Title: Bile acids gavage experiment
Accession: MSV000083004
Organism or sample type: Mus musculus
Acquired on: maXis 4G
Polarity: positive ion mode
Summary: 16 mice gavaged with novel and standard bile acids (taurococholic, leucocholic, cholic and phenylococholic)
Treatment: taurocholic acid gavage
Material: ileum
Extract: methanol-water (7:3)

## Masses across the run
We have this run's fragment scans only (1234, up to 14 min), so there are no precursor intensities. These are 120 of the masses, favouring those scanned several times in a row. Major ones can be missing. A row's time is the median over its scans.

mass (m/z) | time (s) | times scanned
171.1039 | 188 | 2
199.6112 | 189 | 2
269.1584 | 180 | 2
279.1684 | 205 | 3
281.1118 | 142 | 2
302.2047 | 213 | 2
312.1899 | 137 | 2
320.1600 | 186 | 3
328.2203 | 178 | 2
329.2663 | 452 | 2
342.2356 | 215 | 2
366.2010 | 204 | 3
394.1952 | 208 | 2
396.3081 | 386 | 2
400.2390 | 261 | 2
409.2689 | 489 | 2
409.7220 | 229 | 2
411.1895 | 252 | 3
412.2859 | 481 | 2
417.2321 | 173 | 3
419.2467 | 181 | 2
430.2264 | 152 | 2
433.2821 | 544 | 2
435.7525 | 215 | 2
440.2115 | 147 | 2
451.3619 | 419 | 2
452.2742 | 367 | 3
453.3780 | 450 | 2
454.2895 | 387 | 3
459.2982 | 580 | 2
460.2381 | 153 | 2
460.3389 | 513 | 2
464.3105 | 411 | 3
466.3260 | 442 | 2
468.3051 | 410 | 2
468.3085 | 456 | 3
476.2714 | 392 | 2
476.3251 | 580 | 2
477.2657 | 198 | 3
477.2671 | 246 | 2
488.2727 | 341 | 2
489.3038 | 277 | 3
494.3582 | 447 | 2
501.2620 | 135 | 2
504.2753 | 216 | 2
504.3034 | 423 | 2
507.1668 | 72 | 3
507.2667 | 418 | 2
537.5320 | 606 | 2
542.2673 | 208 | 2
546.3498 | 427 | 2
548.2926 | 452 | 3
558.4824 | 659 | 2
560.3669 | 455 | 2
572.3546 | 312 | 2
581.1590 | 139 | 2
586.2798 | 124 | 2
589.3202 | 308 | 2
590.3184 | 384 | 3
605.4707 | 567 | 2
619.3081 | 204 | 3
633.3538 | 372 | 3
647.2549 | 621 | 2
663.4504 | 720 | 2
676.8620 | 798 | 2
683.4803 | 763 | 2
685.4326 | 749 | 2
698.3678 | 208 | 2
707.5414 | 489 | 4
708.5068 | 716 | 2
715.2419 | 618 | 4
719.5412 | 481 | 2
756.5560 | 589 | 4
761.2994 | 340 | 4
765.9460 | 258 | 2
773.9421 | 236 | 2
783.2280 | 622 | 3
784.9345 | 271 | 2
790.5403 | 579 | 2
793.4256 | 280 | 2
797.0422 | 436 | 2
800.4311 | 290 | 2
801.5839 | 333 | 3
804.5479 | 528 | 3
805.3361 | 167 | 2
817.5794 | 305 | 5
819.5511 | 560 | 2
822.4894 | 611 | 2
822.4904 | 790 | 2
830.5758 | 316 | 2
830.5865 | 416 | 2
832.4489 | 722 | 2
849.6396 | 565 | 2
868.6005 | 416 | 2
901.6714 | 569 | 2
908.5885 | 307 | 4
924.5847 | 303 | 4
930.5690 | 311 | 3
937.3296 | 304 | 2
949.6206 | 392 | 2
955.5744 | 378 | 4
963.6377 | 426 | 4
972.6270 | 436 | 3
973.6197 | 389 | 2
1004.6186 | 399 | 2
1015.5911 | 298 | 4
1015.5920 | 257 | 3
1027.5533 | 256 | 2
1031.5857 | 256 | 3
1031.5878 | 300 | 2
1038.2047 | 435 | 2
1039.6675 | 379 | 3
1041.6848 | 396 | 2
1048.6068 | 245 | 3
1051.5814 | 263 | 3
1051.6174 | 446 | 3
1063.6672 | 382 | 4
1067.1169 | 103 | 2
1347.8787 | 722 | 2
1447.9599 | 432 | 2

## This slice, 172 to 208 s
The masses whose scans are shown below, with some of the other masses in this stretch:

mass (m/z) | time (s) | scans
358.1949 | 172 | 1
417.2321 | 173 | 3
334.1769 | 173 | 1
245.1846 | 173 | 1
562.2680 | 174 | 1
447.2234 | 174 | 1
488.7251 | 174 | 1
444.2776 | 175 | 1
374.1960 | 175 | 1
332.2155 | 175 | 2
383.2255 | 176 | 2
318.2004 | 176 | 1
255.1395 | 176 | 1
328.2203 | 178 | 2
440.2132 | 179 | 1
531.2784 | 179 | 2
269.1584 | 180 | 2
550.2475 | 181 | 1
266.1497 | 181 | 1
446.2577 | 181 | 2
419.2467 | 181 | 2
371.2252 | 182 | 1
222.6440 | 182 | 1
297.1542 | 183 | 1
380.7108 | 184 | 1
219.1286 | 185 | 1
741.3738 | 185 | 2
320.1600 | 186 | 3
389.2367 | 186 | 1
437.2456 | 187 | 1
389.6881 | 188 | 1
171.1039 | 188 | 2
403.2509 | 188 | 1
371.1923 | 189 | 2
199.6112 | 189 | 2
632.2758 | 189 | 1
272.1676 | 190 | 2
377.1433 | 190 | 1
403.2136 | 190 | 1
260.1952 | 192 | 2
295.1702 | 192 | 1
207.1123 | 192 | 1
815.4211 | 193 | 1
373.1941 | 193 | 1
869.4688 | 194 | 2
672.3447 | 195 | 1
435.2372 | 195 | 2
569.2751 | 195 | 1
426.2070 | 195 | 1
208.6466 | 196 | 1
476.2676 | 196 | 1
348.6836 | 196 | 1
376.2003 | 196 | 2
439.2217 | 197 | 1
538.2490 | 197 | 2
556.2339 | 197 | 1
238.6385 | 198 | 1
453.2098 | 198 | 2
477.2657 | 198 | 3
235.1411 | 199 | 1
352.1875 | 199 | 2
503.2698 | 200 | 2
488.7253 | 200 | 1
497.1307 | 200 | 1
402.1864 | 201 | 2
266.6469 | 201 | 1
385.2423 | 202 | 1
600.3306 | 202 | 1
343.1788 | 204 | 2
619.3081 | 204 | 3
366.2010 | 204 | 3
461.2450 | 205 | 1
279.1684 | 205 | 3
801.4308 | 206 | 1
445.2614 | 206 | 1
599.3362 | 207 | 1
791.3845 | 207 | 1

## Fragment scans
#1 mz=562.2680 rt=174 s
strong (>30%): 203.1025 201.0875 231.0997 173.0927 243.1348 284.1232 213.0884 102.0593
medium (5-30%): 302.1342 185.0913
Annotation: Best ion formula, uncertain: C23H40N5O11+. Estimated probability 0.56.
Peaks: 173.0927 C7H13N2O3+; 185.0913 C6H11N5O2+•; 201.0875 C8H13N2O4+; 203.1025 C8H15N2O4+; 213.0884 C9H13N2O4+; 243.1348 C11H19N2O4+

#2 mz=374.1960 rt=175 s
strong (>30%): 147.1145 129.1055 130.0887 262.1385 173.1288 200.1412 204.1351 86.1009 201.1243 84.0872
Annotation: No confident formula. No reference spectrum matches.

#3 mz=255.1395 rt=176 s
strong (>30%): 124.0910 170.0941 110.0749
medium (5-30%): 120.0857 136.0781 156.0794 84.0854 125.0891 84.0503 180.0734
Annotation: Best ion formula, uncertain: C14H23O2S+. The call may need more than this one scan. Much of the strong signal is not assigned to this ion.

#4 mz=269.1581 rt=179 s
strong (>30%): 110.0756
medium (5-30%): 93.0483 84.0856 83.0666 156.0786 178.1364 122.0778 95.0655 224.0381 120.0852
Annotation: Best ion formula, uncertain: C12H21N4O3+. A better scan would help confirm this. Much of the strong signal is not assigned to this ion.

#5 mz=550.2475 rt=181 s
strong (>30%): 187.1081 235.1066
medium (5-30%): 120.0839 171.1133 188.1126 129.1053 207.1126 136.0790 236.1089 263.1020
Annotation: Ion C25H36N5O9+, likely [M+H]+ of C25H35N5O9; structure open. Estimated probability 0.90. Likely class: Polypeptides. A better scan would help confirm this.
Peaks: 171.1133 C8H15N2O2+; 187.1081 C8H15N2O3+; 207.1126 C9H13N5O+•
Ranked candidates for C25H35N5O9 [M+H]+: CC(NC(=O)C1CCCN1C(=O)C(NC(=O)C(Cc1ccccc1)NC(=O)C(N)CC(=O)O)C(C)O)C(=O)O (in silico): 0.19; not listed: 0.81

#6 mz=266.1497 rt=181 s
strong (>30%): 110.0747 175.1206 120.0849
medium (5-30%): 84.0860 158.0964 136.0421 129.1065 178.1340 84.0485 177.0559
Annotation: Fragments with one fitting formula: 158.0964 C11H12N+. No confident formula. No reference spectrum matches.

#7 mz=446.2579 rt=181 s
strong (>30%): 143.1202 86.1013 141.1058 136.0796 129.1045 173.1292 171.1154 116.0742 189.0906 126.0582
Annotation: Fragments with one fitting formula: 173.1292 C8H17N2O2+. No confident formula. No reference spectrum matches.

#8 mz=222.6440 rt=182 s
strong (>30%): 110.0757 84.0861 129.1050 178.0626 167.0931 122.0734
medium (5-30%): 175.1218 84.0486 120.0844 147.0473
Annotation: No confident formula. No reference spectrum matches.

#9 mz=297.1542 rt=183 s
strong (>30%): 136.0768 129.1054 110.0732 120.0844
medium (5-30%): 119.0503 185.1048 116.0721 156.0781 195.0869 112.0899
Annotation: No confident formula. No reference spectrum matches.

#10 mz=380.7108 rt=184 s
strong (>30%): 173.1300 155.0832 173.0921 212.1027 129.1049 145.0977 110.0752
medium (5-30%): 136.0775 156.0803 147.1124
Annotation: Fragments with one fitting formula: 173.0921 C7H13N2O3+, 145.0977 C6H13N2O2+. No confident formula. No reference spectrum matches.

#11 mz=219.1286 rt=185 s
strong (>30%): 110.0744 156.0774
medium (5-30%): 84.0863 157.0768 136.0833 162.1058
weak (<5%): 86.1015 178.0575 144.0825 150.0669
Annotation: No confident formula. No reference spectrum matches.

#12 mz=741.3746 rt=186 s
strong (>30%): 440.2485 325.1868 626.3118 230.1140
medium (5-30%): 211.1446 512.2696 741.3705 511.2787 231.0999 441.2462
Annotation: Best ion formula, uncertain: C32H53N8O12+. Estimated probability 0.70.
Peaks: 211.1446 C11H19N2O2+; 230.1140 C9H16N3O4+; 231.0999 C10H11N6O+; 440.2485 C15H34N7O8+; 512.2696 C18H38N7O10+

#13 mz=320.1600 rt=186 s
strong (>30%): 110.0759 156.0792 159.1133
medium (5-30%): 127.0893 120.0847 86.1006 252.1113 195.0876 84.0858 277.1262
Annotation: Best ion formula, uncertain: C13H26N3O4S+. The call may need more than this one scan.

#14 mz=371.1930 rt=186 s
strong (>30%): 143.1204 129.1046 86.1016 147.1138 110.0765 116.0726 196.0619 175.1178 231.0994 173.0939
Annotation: Fragments with one fitting formula: 147.1138 C6H15N2O2+. No confident formula. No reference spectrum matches.

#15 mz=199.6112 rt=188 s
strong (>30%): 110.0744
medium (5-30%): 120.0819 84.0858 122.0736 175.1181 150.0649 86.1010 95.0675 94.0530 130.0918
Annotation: No confident formula. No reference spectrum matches.

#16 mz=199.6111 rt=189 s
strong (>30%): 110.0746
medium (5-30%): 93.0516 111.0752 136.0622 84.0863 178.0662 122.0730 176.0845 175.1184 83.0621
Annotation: No confident formula. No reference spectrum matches.

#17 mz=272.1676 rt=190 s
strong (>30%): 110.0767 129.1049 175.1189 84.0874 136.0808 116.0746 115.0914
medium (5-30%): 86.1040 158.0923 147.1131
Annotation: Fragments with one fitting formula: 147.1131 C6H15N2O2+. No confident formula. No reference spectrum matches.

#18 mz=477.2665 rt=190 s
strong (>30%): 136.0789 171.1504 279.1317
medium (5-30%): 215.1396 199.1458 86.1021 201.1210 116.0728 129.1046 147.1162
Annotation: Ion C24H37N4O6+, likely [M+H]+ of C24H36N4O6; structure open.

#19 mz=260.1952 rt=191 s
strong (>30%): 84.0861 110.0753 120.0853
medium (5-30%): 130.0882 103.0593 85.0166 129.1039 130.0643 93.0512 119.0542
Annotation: No confident formula. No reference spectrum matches.

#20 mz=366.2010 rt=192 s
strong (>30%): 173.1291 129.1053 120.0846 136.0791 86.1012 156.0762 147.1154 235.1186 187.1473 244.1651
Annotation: Best ion formula, uncertain: C18H28N3O5+. A better scan would help confirm this.

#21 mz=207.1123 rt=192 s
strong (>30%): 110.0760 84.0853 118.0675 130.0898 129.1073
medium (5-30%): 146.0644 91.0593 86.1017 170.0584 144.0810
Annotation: Best ion formula, uncertain: C11H15N2O2+. May be an in-source fragment. Much of the strong signal is not assigned to this ion.

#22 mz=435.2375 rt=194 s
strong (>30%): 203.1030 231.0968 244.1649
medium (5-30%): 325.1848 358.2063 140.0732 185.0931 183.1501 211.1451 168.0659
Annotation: Likely magnesium adduct ion: MgC15H38N3O8Na+. Estimated probability 0.59.

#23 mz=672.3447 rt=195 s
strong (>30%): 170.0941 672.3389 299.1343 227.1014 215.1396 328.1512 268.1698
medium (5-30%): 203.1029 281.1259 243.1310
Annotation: No confident formula. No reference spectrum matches.

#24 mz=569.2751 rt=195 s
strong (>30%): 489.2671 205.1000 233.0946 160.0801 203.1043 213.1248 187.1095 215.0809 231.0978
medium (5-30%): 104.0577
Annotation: No confident formula. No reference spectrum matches.

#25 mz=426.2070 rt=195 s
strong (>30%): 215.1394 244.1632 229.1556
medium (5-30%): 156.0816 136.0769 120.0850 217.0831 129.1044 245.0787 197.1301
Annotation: Fragments with one fitting formula: 156.0816 C11H10N+, 136.0769 C8H10NO+. No confident formula. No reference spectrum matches.

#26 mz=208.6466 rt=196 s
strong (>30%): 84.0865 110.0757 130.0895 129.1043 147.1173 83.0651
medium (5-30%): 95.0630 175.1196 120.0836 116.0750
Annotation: No confident formula. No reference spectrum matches.

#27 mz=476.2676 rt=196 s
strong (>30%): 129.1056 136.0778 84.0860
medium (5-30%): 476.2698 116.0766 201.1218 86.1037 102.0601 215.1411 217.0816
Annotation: No confident formula. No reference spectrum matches.

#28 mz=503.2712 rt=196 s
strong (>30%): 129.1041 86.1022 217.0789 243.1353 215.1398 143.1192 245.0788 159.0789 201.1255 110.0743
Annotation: No confident formula. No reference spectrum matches.

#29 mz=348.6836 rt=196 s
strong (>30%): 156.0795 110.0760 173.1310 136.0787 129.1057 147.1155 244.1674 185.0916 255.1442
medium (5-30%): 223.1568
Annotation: No confident formula. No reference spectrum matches.

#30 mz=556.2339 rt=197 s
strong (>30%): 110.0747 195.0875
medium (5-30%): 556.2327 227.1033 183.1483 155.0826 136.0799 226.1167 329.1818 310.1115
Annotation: No confident formula. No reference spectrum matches.

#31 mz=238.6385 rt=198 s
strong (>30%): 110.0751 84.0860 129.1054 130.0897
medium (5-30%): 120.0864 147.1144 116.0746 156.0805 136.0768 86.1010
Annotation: No confident formula. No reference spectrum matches.

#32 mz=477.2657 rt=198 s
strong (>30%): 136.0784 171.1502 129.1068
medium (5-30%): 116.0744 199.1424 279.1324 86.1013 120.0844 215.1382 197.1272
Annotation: Fragments with one fitting formula: 171.1502 C9H19N2O+. No confident formula. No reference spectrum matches.

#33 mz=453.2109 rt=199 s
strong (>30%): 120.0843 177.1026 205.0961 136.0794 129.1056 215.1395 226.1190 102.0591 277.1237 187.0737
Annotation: Best ion formula, uncertain: C24H29N4O5+.

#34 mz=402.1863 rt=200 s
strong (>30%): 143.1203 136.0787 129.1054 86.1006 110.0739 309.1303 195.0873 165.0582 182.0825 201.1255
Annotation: No confident formula. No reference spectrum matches.

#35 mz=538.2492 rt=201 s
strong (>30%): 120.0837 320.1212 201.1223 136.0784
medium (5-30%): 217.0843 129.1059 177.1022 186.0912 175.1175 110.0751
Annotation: No confident formula. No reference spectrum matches.

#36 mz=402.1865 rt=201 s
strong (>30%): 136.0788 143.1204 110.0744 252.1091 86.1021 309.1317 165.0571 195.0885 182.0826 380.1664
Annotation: No confident formula. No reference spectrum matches.

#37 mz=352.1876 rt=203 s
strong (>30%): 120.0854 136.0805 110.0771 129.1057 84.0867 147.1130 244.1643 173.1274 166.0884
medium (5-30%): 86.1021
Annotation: Fragments with one fitting formula: 147.1130 C6H15N2O2+. No confident formula. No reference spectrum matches.

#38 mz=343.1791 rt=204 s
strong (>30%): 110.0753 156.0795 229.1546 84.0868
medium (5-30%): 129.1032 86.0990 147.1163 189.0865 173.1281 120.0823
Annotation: Fragments with one fitting formula: 129.1032 C6H13N2O+. No confident formula. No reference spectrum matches.

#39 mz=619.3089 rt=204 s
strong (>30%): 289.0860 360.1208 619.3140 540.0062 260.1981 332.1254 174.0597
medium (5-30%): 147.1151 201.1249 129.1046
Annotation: Best ion formula, uncertain: C26H47N6O9S+. A better scan would help confirm this. Estimated probability 0.64.
Peaks: 174.0597 C7H12NO2S+; 201.1249 C9H17N2O3+; 260.1981 C12H26N3O3+; 619.3140 precursor

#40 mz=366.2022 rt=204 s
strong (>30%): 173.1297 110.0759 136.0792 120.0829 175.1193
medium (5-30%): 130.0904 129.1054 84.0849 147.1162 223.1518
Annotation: No confident formula. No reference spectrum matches.

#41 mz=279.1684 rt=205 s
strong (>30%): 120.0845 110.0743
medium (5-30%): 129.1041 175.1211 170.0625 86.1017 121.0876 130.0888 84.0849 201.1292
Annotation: The ion is C15H23N2O3+. Much of the strong signal is not assigned to this ion.

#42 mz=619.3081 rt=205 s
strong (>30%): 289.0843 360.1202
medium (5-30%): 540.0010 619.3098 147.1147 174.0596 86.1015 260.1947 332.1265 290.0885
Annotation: Ion C26H47N6O9S+, likely [M+H]+ of C26H46N6O9S; structure open. A better scan would help confirm this. Estimated probability 0.80.
Peaks: 174.0596 C7H12NO2S+; 360.1202 C9H22N5O8S+; 619.3098 precursor

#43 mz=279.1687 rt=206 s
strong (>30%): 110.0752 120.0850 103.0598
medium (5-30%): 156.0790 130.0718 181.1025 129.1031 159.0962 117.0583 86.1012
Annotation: Best ion formula, uncertain: C15H23N2O3+. Much of the strong signal is not assigned to this ion.

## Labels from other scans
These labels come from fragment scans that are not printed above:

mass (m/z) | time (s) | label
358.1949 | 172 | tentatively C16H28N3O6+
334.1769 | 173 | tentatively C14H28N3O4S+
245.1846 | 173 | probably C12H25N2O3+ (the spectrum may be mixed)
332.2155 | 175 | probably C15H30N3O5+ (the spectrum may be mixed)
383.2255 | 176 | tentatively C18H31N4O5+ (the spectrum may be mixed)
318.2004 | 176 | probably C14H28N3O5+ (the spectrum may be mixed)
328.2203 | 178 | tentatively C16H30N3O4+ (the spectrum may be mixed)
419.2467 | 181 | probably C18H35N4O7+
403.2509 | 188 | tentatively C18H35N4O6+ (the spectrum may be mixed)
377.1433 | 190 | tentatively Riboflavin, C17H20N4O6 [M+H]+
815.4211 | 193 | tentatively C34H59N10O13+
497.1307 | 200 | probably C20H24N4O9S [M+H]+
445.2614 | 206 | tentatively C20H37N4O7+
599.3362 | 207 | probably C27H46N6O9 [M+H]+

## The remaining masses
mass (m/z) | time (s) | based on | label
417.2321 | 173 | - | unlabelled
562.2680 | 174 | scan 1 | tentatively C23H40N5O11+
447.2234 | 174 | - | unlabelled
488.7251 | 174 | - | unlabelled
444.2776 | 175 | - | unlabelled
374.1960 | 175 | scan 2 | unlabelled
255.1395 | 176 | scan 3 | tentatively C14H23O2S+ (the spectrum may be mixed)
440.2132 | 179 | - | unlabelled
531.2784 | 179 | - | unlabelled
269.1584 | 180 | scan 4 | tentatively C12H21N4O3+ (the spectrum may be mixed)
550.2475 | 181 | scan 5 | probably C25H35N5O9 [M+H]+
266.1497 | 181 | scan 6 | unlabelled
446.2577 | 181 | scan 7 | unlabelled
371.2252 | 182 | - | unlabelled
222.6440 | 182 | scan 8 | unlabelled
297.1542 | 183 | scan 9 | unlabelled
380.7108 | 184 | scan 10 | unlabelled
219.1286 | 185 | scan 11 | unlabelled
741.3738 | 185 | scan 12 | tentatively C32H53N8O12+
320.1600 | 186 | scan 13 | tentatively C13H26N3O4S+
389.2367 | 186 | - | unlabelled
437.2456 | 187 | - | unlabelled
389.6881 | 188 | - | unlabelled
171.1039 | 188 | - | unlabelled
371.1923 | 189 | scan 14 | unlabelled
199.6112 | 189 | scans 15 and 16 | unlabelled
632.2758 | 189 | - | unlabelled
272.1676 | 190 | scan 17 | unlabelled
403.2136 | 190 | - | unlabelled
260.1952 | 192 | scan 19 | unlabelled
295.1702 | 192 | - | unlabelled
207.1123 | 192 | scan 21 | tentatively C11H15N2O2+ (the spectrum may be mixed)
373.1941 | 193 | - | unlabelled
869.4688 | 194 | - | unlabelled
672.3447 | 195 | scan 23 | unlabelled
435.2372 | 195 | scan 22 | probably a magnesium adduct ion
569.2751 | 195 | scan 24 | unlabelled
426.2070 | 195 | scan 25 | unlabelled
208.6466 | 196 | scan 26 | unlabelled
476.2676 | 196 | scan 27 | unlabelled
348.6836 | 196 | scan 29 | unlabelled
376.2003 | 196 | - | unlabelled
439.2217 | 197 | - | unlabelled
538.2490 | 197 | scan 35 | unlabelled
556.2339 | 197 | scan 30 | unlabelled
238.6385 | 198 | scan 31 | unlabelled
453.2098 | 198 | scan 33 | tentatively C24H29N4O5+
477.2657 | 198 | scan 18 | probably C24H36N4O6 [M+H]+
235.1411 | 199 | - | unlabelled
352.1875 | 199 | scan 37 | unlabelled
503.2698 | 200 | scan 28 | unlabelled
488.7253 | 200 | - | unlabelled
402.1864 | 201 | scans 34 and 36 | unlabelled
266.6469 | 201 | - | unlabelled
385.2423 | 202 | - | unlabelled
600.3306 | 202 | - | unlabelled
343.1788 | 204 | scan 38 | unlabelled
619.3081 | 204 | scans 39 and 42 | probably C26H46N6O9S [M+H]+
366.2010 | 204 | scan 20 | tentatively C18H28N3O5+
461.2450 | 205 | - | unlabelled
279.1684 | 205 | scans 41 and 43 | probably C15H23N2O3+ (the spectrum may be mixed)
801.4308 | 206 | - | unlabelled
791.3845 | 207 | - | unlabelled